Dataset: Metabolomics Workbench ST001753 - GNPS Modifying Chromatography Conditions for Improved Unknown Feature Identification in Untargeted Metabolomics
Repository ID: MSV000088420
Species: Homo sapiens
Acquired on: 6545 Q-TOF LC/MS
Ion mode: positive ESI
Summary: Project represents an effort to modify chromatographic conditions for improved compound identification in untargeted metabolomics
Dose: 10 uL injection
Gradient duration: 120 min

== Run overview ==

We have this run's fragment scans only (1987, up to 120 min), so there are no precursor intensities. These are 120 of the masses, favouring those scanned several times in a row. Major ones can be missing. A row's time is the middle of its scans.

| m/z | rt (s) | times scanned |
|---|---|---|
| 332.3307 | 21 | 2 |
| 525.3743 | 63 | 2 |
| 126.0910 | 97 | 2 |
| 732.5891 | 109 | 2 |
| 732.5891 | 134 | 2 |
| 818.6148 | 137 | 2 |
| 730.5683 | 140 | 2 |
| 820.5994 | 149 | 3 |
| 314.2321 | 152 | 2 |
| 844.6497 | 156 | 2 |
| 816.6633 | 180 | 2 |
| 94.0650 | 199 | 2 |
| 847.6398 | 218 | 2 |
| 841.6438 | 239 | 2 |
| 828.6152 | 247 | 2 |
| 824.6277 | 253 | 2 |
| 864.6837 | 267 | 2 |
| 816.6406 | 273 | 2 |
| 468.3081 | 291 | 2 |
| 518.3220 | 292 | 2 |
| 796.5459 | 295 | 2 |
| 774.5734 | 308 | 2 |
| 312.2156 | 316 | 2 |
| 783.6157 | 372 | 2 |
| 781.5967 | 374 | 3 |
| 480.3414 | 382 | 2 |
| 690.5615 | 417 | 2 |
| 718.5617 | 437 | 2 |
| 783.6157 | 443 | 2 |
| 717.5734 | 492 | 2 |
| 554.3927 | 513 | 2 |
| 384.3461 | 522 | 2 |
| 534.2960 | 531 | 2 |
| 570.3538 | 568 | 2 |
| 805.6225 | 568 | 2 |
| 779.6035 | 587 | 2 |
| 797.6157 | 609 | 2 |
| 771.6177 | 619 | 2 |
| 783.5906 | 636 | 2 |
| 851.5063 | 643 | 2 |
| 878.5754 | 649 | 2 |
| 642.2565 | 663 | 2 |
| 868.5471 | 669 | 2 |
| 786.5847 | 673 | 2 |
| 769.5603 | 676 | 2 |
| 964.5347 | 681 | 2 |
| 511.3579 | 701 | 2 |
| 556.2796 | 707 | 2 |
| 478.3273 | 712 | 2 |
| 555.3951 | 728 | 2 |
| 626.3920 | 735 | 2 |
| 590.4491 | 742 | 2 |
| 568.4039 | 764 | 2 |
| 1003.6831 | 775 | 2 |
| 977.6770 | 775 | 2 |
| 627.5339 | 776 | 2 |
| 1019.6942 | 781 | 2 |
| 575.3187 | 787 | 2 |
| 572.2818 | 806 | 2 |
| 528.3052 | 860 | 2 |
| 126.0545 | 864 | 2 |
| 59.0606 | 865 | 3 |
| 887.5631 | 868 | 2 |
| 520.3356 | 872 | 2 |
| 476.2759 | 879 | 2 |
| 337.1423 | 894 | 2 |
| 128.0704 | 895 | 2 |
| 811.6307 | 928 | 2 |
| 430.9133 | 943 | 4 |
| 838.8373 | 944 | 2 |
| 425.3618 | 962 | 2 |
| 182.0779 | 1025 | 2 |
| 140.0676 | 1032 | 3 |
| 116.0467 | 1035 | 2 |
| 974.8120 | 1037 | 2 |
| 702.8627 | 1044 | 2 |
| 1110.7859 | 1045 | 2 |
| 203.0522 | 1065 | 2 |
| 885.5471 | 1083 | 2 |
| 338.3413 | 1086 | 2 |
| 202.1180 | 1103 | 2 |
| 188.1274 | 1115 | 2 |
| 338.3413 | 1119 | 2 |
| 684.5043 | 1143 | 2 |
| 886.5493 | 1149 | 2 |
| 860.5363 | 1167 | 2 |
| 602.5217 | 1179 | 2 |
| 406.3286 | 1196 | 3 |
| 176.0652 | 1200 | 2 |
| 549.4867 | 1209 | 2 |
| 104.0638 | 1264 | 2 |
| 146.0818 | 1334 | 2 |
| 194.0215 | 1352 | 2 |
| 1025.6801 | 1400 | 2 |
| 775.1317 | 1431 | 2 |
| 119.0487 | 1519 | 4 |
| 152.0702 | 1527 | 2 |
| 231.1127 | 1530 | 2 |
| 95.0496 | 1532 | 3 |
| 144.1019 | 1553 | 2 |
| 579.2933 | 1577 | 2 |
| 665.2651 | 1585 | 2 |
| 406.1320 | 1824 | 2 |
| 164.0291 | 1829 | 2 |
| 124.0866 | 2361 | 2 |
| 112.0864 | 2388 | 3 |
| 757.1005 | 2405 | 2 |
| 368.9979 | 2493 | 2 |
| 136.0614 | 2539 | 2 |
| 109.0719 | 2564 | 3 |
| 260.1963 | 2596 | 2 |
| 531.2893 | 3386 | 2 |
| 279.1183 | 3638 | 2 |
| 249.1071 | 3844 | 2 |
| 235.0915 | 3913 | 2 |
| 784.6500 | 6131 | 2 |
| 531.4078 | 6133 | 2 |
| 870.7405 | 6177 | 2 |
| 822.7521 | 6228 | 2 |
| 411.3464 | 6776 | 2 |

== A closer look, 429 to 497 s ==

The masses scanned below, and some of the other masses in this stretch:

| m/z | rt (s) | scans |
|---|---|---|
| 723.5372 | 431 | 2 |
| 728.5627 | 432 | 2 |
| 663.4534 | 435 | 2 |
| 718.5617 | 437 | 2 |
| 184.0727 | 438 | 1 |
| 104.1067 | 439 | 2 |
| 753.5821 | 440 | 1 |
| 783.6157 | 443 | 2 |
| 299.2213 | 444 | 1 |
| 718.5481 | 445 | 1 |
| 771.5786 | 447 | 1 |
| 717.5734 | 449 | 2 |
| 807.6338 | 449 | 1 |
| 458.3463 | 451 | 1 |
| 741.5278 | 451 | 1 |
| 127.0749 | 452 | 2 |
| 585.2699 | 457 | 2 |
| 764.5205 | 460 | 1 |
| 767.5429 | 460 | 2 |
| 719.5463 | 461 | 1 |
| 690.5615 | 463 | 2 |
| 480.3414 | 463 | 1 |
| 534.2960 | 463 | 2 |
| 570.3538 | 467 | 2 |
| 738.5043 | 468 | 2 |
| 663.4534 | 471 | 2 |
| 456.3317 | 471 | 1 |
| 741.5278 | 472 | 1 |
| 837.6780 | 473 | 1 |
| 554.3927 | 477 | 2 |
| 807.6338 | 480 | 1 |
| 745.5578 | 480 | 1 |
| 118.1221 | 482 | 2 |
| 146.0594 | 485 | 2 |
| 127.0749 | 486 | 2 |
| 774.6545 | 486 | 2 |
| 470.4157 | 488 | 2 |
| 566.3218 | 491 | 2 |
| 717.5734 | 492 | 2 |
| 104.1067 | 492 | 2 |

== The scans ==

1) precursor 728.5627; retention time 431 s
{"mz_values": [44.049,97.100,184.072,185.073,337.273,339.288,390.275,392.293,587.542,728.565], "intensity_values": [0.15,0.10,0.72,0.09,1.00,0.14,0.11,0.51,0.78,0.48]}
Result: Composition C41H79NO7P+; not identified further. Likely class: Glycerophospholipids.
Peak formulas, by exact mass: 728.565 C41H79NO7P+ precursor | 587.542 C39H71O3+ | 390.275 C20H41NO4P+ | 339.288 C21H39O3+ | 337.273 C21H37O3+ | 184.072 C5H15NO4P+ | 44.049 C2H6N+

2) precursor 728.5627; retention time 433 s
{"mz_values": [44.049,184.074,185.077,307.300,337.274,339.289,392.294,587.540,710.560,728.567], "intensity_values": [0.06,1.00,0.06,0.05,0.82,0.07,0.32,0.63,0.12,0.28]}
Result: Composition C41H79NO7P+; not identified further. Likely class: Glycerophospholipids.
Peak formulas, by exact mass: 728.567 C41H79NO7P+ precursor | 587.540 C39H71O3+ | 339.289 C21H39O3+ | 337.274 C21H37O3+ | 307.300 C21H39O+ | 184.074 C5H15NO4P+ | 44.049 C2H6N+

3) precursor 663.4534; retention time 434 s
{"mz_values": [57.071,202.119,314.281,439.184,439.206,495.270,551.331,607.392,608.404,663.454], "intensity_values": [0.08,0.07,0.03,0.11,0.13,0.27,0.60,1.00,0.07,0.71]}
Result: Tentatively Tris(2,4-di-tert-butylphenyl)phosphate, CC(C)(C)c1ccc(OP(=O)(Oc2ccc(C(C)(C)C)cc2C(C)(C)C)Oc2ccc(C(C)(C)C)cc2C(C)(C)C)c(C(C)(C)C)c1 or a related isomer (C42H63O4P, [M+H]+). Likely class: Organic phosphoric acids and derivatives.
Peak formulas, by exact mass: 663.454 C42H64O4P+ precursor | 607.392 C38H56O4P+ | 551.331 C34H48O4P+ | 439.206 C26H32O4P+ | 57.071 C4H9+
Structure candidates for C42H63O4P [M+H]+, most likely first: Tris(2,4-di-tert-butylphenyl)phosphate, CC(C)(C)c1ccc(OP(=O)(Oc2ccc(C(C)(C)C)cc2C(C)(C)C)Oc2ccc(C(C)(C)C)cc2C(C)(C)C)c(C(C)(C)C)c1, p=0.15 | tris(3,4-ditert-butylphenyl) phosphate, CC(C)(C)c1ccc(OP(=O)(Oc2ccc(C(C)(C)C)c(C(C)(C)C)c2)Oc2ccc(C(C)(C)C)c(C(C)(C)C)c2)cc1C(C)(C)C, p=0.06 | tris(3,5-ditert-butylphenyl) phosphate, CC(C)(C)c1cc(OP(=O)(Oc2cc(C(C)(C)C)cc(C(C)(C)C)c2)Oc2cc(C(C)(C)C)cc(C(C)(C)C)c2)cc(C(C)(C)C)c1, p=0.05 | tris(2,6-ditert-butylphenyl) phosphate, CC(C)(C)c1cccc(C(C)(C)C)c1OP(=O)(Oc1c(C(C)(C)C)cccc1C(C)(C)C)Oc1c(C(C)(C)C)cccc1C(C)(C)C, p=0.05 | tris(2,5-ditert-butylphenyl) phosphate, CC(C)(C)c1ccc(C(C)(C)C)c(OP(=O)(Oc2cc(C(C)(C)C)ccc2C(C)(C)C)Oc2cc(C(C)(C)C)ccc2C(C)(C)C)c1, p=0.04 | something else, p=0.65

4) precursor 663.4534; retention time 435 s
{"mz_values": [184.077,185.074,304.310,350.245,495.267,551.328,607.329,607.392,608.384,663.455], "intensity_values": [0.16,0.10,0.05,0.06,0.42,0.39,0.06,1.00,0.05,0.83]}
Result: Tentatively Tris(2,4-di-tert-butylphenyl)phosphate, CC(C)(C)c1ccc(OP(=O)(Oc2ccc(C(C)(C)C)cc2C(C)(C)C)Oc2ccc(C(C)(C)C)cc2C(C)(C)C)c(C(C)(C)C)c1 or a related isomer (C42H63O4P, [M+H]+). Likely class: Organic phosphoric acids and derivatives.
Peak formulas, by exact mass: 663.455 C42H64O4P+ precursor | 607.392 C38H56O4P+ | 551.328 C34H48O4P+ | 495.267 C30H40O4P+
Structure candidates for C42H63O4P [M+H]+, most likely first: Tris(2,4-di-tert-butylphenyl)phosphate, CC(C)(C)c1ccc(OP(=O)(Oc2ccc(C(C)(C)C)cc2C(C)(C)C)Oc2ccc(C(C)(C)C)cc2C(C)(C)C)c(C(C)(C)C)c1, p=0.15 | tris(3,4-ditert-butylphenyl) phosphate, CC(C)(C)c1ccc(OP(=O)(Oc2ccc(C(C)(C)C)c(C(C)(C)C)c2)Oc2ccc(C(C)(C)C)c(C(C)(C)C)c2)cc1C(C)(C)C, p=0.06 | tris(3,5-ditert-butylphenyl) phosphate, CC(C)(C)c1cc(OP(=O)(Oc2cc(C(C)(C)C)cc(C(C)(C)C)c2)Oc2cc(C(C)(C)C)cc(C(C)(C)C)c2)cc(C(C)(C)C)c1, p=0.05 | tris(2,6-ditert-butylphenyl) phosphate, CC(C)(C)c1cccc(C(C)(C)C)c1OP(=O)(Oc1c(C(C)(C)C)cccc1C(C)(C)C)Oc1c(C(C)(C)C)cccc1C(C)(C)C, p=0.05 | tris(2,5-ditert-butylphenyl) phosphate, CC(C)(C)c1ccc(C(C)(C)C)c(OP(=O)(Oc2cc(C(C)(C)C)ccc2C(C)(C)C)Oc2cc(C(C)(C)C)ccc2C(C)(C)C)c1, p=0.04 | something else, p=0.65

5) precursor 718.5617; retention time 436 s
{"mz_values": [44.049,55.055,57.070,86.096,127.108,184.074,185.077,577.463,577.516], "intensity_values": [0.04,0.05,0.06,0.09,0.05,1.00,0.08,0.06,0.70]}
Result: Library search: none. No formula scored well. Small ions: 86.096 C5H12N+, 57.070 C4H9+, 55.055 C4H7+.

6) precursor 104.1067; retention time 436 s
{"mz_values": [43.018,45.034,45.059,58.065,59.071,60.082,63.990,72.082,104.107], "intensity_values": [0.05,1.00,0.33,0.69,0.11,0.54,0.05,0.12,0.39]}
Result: C5H14NO, seen as [M]+. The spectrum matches Choline, C[N+](C)(C)CCO (MSI level 2). Compound class: Organonitrogen compounds.
Peak formulas, by exact mass: 104.107 C5H14NO+ precursor | 60.082 C3H10N+ protonated trimethylamine | 58.065 C3H8N+ dimethyliminium | 45.034 C2H5O+

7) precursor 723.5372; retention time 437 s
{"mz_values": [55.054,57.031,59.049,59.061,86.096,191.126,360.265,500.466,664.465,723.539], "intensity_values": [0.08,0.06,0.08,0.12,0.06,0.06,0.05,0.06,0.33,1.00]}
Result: A weak lead: SM 34:2;O2, C39H77N2O6P, [M+Na]+.
Peak formulas, by exact mass: 723.539 C39H77N2NaO6P+ precursor | 664.465 C36H68NNaO6P+ | 86.096 C5H12N+ | 59.061 C2H7N2+ | 59.049 C3H7O+ | 55.054 C4H7+

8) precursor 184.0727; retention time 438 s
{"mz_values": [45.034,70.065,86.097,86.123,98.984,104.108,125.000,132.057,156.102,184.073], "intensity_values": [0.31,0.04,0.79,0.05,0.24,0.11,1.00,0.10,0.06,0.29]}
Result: Composition C5H15NO4P+; not identified further.
Peak formulas, by exact mass: 184.073 C5H15NO4P+ precursor | 125.000 C2H6O4P+ | 104.108 C5H14NO+ | 98.984 H4O4P+ | 86.097 C5H12N+ | 70.065 C4H8N+ | 45.034 C2H5O+

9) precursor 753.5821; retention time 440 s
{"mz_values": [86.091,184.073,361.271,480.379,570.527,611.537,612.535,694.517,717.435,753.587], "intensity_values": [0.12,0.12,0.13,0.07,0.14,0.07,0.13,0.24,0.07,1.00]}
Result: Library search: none. No formula scored well.

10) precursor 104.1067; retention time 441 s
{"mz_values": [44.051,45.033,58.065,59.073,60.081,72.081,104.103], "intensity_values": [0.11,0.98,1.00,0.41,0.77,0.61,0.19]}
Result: C5H14NO, [M]+: Choline or an isomer (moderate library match). C(O)C[N+](C)(C)C. (Organic nitrogen compounds / Organonitrogen compounds).
Peak formulas, by exact mass: 72.081 C4H10N+ | 60.081 C3H10N+ | 58.065 C3H8N+ | 45.033 C2H5O+

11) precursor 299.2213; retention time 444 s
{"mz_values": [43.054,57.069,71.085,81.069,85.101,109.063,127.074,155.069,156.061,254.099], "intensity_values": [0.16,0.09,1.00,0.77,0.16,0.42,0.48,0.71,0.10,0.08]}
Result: Likely formula C17H30O4 ([M+H]+, ion C17H31O4+).
Peak formulas, by exact mass: 127.074 C7H11O2+ | 85.101 C6H13+ | 81.069 C6H9+ | 71.085 C5H11+ | 57.069 C4H9+ | 43.054 C3H7+
Structure candidates for C17H30O4 [M+H]+, most likely first: 2-(7-methyloctoxycarbonyl)cyclohexane-1-carboxylic acid, CC(C)CCCCCCOC(=O)C1CCCCC1C(=O)O (in silico), p=0.07 | Mono-isononyl-cyclohexane-1,2-dicarboxylate, CCCCC(C)CCCOC(=O)C1CCCCC1C(=O)O, p=0.05 | something else, p=0.88

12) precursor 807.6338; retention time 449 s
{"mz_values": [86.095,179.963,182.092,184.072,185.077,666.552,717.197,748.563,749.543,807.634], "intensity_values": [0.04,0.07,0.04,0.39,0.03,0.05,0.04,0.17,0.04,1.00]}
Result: Tentative composition C47H88N2O6P+.

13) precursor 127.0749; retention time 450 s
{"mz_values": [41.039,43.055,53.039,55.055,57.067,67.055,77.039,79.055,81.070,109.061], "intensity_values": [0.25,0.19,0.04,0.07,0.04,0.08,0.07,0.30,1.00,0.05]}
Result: Composition C7H11O2+; not identified further.
Peak formulas, by exact mass: 81.070 C6H9+ | 79.055 C6H7+ | 77.039 C6H5+ | 67.055 C5H7+ | 55.055 C4H7+ | 53.039 C4H5+ | 43.055 C3H7+ | 41.039 C3H5+

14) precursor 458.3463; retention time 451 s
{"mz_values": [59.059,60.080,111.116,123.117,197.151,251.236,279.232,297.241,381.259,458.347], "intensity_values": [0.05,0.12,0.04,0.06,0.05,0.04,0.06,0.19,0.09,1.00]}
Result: A weak lead: CAR 18:1;O2, C25H47NO6, [M+H]+.
Peak formulas, by exact mass: 458.347 C25H48NO6+ precursor | 297.241 C18H33O3+ | 279.232 C18H31O2+ | 251.236 C17H31O+ | 123.117 C9H15+ | 111.116 C8H15+ | 60.080 C3H10N+

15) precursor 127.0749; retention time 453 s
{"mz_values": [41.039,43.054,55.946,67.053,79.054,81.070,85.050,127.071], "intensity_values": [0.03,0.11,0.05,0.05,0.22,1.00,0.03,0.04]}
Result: Composition C7H11O2+; not identified further.
Peak formulas, by exact mass: 81.070 C6H9+ | 79.054 C6H7+ | 43.054 C3H7+

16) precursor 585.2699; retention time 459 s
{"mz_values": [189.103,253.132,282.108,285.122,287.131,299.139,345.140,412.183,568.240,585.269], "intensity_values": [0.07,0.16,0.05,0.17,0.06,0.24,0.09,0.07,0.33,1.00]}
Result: Likely formula C33H36N4O6 ([M+H]+, ion C33H37N4O6+). Likely class: Tetrapyrroles and derivatives.
Peak formulas, by exact mass: 585.269 C33H37N4O6+ precursor | 568.240 C33H34N3O6+ | 412.183 C31H24O+• | 345.140 C25H17N2+ | 299.139 C17H19N2O3+ | 287.131 C20H17NO+• | 285.122 C16H17N2O3+ | 282.108 C12H16N3O5+ | 253.132 C16H17N2O+ | 189.103 C11H13N2O+
Structure candidates for C33H36N4O6 [M+H]+, most likely first: C=CC1=C(C)C(=O)NC1=Cc1[nH]c(Cc2[nH]c(C=C3NC(=O)C(C)=C3C=C)c(C)c2CCC(=O)O)c(CCC(=O)O)c1C, p=0.14 | C=Cc1c(O)[nH]c(=Cc2[nH]c(Cc3[nH]c(C=c4[nH]c(O)c(C=C)c4=C)c(C)c3CCC(=O)O)c(CCC(=O)O)c2C)c1=C, p=0.10 | C=C=c1c(C)c(O)[nH]c1=Cc1[nH]c(Cc2[nH]c(C=c3[nH]c(O)c(C)c3=C=C)c(C)c2CCC(=O)O)c(CCC(=O)O)c1C, p=0.06 | something else, p=0.70

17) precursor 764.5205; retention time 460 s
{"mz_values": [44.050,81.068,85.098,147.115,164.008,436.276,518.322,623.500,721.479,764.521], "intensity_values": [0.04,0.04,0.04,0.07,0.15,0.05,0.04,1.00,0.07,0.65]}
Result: Tentative composition C43H75NO8P+.

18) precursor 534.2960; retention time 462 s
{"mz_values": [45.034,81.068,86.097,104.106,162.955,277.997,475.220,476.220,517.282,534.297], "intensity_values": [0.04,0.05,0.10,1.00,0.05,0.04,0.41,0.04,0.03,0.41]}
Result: Probably LPC 16:0, C24H50NO7P, as [M+K]+.
Peak formulas, by exact mass: 534.297 C24H50KNO7P+ precursor | 476.220 C20H40KNO7P+ | 475.220 C21H41KO7P+ | 162.955 C2H5KO4P+ | 104.106 C5H14NO+ | 86.097 C5H12N+ | 45.034 C2H5O+

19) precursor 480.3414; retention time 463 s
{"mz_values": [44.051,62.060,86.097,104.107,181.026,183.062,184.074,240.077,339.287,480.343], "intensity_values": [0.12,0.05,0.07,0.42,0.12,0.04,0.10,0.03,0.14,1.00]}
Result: Probably LPC O-16:1, C24H50NO6P, as [M+H]+.
Peak formulas, by exact mass: 480.343 C24H51NO6P+ precursor | 339.287 C21H39O3+ | 184.074 C5H15NO4P+ | 181.026 C5H10O5P+ | 104.107 C5H14NO+ | 86.097 C5H12N+ | 62.060 C2H8NO+

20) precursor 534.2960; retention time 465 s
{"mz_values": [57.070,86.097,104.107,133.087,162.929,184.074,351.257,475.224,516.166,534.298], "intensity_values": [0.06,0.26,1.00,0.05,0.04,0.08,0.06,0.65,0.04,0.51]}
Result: Probably LPC 16:0, C24H50NO7P, as [M+K]+.
Peak formulas, by exact mass: 534.298 C24H50KNO7P+ precursor | 475.224 C21H41KO7P+ | 104.107 C5H14NO+ | 86.097 C5H12N+ | 57.070 C4H9+

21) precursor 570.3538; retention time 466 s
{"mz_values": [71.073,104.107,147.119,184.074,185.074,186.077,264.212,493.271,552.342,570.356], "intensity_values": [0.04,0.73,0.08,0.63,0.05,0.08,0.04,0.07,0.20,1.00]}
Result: [M+H]+ of LPC 22:5, C30H52NO7P (rule-based lipid annotation).
Peak formulas, by exact mass: 570.356 C30H53NO7P+ precursor | 552.342 C30H51NO6P+ | 493.271 C27H42O6P+ | 184.074 C5H15NO4P+ | 104.107 C5H14NO+

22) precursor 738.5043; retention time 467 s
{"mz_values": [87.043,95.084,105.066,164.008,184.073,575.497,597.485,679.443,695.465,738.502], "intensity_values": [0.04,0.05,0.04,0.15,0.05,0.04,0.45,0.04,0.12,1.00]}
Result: Tentative composition C41H73NO8P+.

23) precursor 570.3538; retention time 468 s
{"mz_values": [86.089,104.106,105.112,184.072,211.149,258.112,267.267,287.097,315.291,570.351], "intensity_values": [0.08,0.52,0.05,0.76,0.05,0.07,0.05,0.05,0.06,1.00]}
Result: Fragments are those of a lysophosphatidylcholine. Mass fits LPC 22:5, C30H52NO7P, as [M+H]+.
Peak formulas, by exact mass: 570.351 C30H53NO7P+ precursor | 315.291 C19H39O3+ | 267.267 C18H35O+ | 211.149 C16H19+ | 104.106 C5H14NO+

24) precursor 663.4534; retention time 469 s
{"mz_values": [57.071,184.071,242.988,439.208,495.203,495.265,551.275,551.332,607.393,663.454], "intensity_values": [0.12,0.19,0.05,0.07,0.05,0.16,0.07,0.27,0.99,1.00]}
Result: Likely formula C42H63O4P ([M+H]+, ion C42H64O4P+). Likely class: Organic phosphoric acids and derivatives.
Peak formulas, by exact mass: 663.454 C42H64O4P+ precursor | 607.393 C38H56O4P+ | 551.332 C34H48O4P+ | 495.265 C30H40O4P+
Structure candidates for C42H63O4P [M+H]+, most likely first: Tris(2,4-di-tert-butylphenyl)phosphate, CC(C)(C)c1ccc(OP(=O)(Oc2ccc(C(C)(C)C)cc2C(C)(C)C)Oc2ccc(C(C)(C)C)cc2C(C)(C)C)c(C(C)(C)C)c1, p=0.20 | CC(C)(C)c1cc(OP(=O)(Oc2ccc(C(C)(C)C)cc2C(C)(C)C)Oc2ccc(C(C)(C)C)cc2C(C)(C)C)cc(C(C)(C)C)c1, p=0.04 | tris(2,5-ditert-butylphenyl) phosphate, CC(C)(C)c1ccc(C(C)(C)C)c(OP(=O)(Oc2cc(C(C)(C)C)ccc2C(C)(C)C)Oc2cc(C(C)(C)C)ccc2C(C)(C)C)c1, p=0.03 | something else, p=0.73

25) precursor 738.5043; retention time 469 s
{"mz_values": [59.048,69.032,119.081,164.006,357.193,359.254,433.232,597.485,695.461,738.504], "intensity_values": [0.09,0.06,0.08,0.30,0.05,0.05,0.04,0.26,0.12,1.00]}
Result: Tentative composition C41H73NO8P+. This scan alone may not settle the call.

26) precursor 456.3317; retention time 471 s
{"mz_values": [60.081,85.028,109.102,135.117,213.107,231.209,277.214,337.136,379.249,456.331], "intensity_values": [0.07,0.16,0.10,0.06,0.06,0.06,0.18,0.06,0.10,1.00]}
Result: CAR 18:2;O2, C25H45NO6, [M+H]+; acylcarnitine by its class-specific fragments.
Peak formulas, by exact mass: 456.331 C25H46NO6+ precursor | 379.249 C22H35O5+ | 277.214 C18H29O2+ | 135.117 C10H15+ | 109.102 C8H13+ | 85.028 C4H5O2+ | 60.081 C3H10N+

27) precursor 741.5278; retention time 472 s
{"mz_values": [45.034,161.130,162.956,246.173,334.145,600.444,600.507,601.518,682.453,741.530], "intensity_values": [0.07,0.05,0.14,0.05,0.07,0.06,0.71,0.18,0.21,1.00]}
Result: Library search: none. No formula scored well. Neutral losses: C3H9N to 682.453. Small ions: 45.034 C2H5O+.

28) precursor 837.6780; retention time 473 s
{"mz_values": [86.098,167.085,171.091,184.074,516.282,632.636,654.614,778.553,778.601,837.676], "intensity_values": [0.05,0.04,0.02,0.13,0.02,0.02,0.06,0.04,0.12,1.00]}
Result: Tentative composition C47H95N2NaO6P+.

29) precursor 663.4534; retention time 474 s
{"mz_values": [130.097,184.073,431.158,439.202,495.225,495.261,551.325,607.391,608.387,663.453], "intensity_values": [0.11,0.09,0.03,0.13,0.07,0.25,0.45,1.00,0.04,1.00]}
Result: Formula C42H63O4P, ion [M+H]+. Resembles Tris(2,4-di-tert-butylphenyl)phosphate (CC(C)(C)c1ccc(OP(=O)(Oc2ccc(C(C)(C)C)cc2C(C)(C)C)Oc2ccc(C(C)(C)C)cc2C(C)(C)C)c(C(C)(C)C)c1) but not peak for peak; possibly an isomer. Class: Organic acids and derivatives / Organic phosphoric acids and derivatives.
Peak formulas, by exact mass: 663.453 C42H64O4P+ precursor | 607.391 C38H56O4P+ | 551.325 C34H48O4P+ | 439.202 C26H32O4P+

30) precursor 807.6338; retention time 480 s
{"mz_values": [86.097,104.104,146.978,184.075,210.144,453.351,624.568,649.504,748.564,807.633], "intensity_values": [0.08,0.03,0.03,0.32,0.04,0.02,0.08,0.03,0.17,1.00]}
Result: A weak lead: SM 42:5;O2, C47H87N2O6P, [M+H]+.
Peak formulas, by exact mass: 807.633 C47H88N2O6P+ precursor | 748.564 C44H79NO6P+ | 649.504 C38H70N2O4P+ | 453.351 C27H50O3P+ | 86.097 C5H12N+

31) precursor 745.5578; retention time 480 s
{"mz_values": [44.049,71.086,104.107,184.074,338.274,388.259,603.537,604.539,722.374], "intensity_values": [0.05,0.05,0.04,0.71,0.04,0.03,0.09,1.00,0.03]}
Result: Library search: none. No formula scored well. Neutral losses: C2H8NO4P to 604.539. Small ions: 71.086 C5H11+.

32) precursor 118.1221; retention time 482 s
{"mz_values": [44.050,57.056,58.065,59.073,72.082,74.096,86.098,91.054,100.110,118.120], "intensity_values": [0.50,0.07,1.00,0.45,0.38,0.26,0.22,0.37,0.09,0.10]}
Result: Likely N,N-Diethylethanolamine, CCN(CC)CCO (C6H15NO, [M+H]+). Likely class: Organonitrogen compounds.
Peak formulas, by exact mass: 74.096 C4H12N+ | 72.082 C4H10N+ | 58.065 C3H8N+ | 44.050 C2H6N+
Structure candidates for C6H15NO [M+H]+, most likely first: N,N-Diethylethanolamine, CCN(CC)CCO, p=0.76 | something else, p=0.24

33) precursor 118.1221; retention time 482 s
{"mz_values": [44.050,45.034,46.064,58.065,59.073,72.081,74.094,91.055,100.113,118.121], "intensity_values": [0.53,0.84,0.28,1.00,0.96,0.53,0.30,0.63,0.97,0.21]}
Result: C6H15NO, [M+H]+: N,N-Diethylethanolamine or an isomer (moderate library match). CCN(CC)CCO. Class: Organic nitrogen compounds / Organonitrogen compounds.
Peak formulas, by exact mass: 100.113 C6H14N+ | 72.081 C4H10N+ | 58.065 C3H8N+ | 46.064 C2H8N+ | 45.034 C2H5O+ | 44.050 C2H6N+

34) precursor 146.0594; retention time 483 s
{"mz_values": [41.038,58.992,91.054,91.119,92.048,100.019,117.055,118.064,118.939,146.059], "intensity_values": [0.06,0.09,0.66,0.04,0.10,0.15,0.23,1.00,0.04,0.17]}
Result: Composition C9H8NO+; not identified further.
Peak formulas, by exact mass: 146.059 C9H8NO+ precursor | 118.064 C8H8N+ | 91.054 C7H7+ | 41.038 C3H5+

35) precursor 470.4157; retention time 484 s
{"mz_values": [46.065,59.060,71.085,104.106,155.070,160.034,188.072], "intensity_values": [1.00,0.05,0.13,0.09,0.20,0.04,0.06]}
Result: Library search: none. No formula scored well. Small ions: 71.085 C5H11+, 46.065 C2H8N+.

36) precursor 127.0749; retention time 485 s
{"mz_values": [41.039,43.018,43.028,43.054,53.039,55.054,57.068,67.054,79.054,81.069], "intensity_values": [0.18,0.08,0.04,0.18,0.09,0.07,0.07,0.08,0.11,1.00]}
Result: Likely formula C7H10O2 ([M+H]+, ion C7H11O2+).
Peak formulas, by exact mass: 81.069 C6H9+ | 79.054 C6H7+ | 67.054 C5H7+ | 55.054 C4H7+ | 53.039 C4H5+ | 43.054 C3H7+ | 43.018 C2H3O+ | 41.039 C3H5+

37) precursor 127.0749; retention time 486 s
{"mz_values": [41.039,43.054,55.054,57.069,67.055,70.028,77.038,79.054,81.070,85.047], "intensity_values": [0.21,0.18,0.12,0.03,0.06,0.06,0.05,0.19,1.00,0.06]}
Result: Likely formula C7H10O2 ([M+H]+, ion C7H11O2+).
Peak formulas, by exact mass: 81.070 C6H9+ | 79.054 C6H7+ | 77.038 C6H5+ | 67.055 C5H7+ | 55.054 C4H7+ | 43.054 C3H7+ | 41.039 C3H5+

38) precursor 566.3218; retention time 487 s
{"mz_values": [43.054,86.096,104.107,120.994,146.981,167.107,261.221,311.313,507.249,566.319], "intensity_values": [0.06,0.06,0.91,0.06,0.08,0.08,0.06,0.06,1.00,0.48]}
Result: Probably LPC 20:4, C28H50NO7P, as [M+Na]+.
Peak formulas, by exact mass: 566.319 C28H50NNaO7P+ precursor | 507.249 C25H41NaO7P+ | 167.107 C10H15O2+ | 146.981 C2H5NaO4P+ | 104.107 C5H14NO+ | 86.096 C5H12N+ | 43.054 C3H7+

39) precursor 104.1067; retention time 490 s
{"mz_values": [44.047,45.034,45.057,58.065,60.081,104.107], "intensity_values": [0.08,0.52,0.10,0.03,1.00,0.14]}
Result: C5H14NO, seen as [M]+. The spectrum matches Choline, C[N+](C)(C)CCO (MSI level 2). Belongs to Organic nitrogen compounds / Organonitrogen compounds.
Peak formulas, by exact mass: 104.107 C5H14NO+ precursor | 60.081 C3H10N+ protonated trimethylamine | 58.065 C3H8N+ dimethyliminium | 45.034 C2H5O+

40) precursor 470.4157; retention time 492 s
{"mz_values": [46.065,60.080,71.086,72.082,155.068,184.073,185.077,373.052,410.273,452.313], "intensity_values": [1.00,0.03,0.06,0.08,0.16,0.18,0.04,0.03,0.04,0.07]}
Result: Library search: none. No formula scored well. Small ions: 72.082 C4H10N+, 71.086 C5H11+, 46.065 C2H8N+.

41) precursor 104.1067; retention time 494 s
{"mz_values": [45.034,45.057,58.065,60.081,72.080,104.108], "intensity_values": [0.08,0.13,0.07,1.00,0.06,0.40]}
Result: [M]+ of C5H14NO; probably Choline, C[N+](C)(C)CCO or a near isomer. Likely class: Organonitrogen compounds.
Peak formulas, by exact mass: 104.108 C5H14NO+ precursor | 72.080 C4H10N+ | 60.081 C3H10N+ | 58.065 C3H8N+ | 45.034 C2H5O+
Structure candidates for C5H14NO [M]+, most likely first: Choline, C[N+](C)(C)CCO, p=0.47 | something else, p=0.53

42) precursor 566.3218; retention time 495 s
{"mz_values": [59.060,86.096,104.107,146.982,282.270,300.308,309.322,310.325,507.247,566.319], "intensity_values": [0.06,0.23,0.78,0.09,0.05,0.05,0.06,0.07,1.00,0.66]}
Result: Probably LPC 20:4, C28H50NO7P, as [M+Na]+.
Peak formulas, by exact mass: 566.319 C28H50NNaO7P+ precursor | 507.247 C25H41NaO7P+ | 146.982 C2H5NaO4P+ | 104.107 C5H14NO+ | 86.096 C5H12N+

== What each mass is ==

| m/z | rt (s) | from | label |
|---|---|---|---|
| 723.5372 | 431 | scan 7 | tentatively SM 34:2;O2, C39H77N2O6P [M+Na]+ |
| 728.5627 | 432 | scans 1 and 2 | C41H79NO7P+ |
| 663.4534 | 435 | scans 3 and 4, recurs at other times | tentatively Tris(2,4-di-tert-butylphenyl)phosphate or an isomer, C42H63O4P [M+H]+, usually a lab contaminant (perhaps background, or a peak's tail) |
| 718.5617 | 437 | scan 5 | unassigned |
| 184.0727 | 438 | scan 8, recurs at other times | C5H15NO4P+ (perhaps background, or a peak's tail) |
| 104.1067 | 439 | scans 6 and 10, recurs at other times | putatively Choline, C5H14NO [M]+ (perhaps background, or a peak's tail) |
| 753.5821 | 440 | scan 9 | unassigned |
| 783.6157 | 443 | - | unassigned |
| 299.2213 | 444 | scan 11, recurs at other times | probably C17H30O4 [M+H]+ (perhaps background, or a peak's tail) |
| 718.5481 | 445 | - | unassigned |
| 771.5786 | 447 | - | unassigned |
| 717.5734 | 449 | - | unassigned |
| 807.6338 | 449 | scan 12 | tentatively C47H88N2O6P+ |
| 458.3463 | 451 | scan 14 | tentatively CAR 18:1;O2, C25H47NO6 [M+H]+ |
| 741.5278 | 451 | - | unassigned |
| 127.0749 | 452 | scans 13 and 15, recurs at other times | C7H11O2+ (perhaps background, or a peak's tail) |
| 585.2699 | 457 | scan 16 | probably C33H36N4O6 [M+H]+ |
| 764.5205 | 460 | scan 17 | tentatively C43H75NO8P+ |
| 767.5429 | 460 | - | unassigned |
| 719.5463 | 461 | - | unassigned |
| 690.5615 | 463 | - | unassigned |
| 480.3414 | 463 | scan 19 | likely LPC O-16:1, C24H50NO6P [M+H]+ |
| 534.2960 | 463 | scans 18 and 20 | likely LPC 16:0, C24H50NO7P [M+K]+ |
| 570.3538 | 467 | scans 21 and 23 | LPC 22:5, C30H52NO7P [M+H]+ |
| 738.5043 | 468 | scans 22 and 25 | tentatively C41H73NO8P+ |
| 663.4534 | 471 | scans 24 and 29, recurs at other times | tentatively Tris(2,4-di-tert-butylphenyl)phosphate or an isomer, C42H63O4P [M+H]+, usually a lab contaminant (perhaps background, or a peak's tail) |
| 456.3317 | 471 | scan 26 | CAR 18:2;O2, C25H45NO6 [M+H]+ |
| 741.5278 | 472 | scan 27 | unassigned |
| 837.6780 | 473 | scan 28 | tentatively C47H95N2NaO6P+ |
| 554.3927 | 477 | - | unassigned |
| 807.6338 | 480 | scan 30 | tentatively SM 42:5;O2, C47H87N2O6P [M+H]+ |
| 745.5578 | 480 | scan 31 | unassigned |
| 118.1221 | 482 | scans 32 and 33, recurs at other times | likely N,N-Diethylethanolamine, C6H15NO [M+H]+, usually a lab contaminant (perhaps background, or a peak's tail) |
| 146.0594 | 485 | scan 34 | C9H8NO+ |
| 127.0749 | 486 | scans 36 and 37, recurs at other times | probably C7H10O2 [M+H]+ (perhaps background, or a peak's tail) |
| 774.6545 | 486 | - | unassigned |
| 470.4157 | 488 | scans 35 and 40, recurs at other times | unassigned (perhaps background, or a peak's tail) |
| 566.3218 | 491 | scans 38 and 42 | likely LPC 20:4, C28H50NO7P [M+Na]+ |
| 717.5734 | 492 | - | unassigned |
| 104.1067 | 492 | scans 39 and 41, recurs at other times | putatively Choline, C5H14NO [M]+ (perhaps background, or a peak's tail) |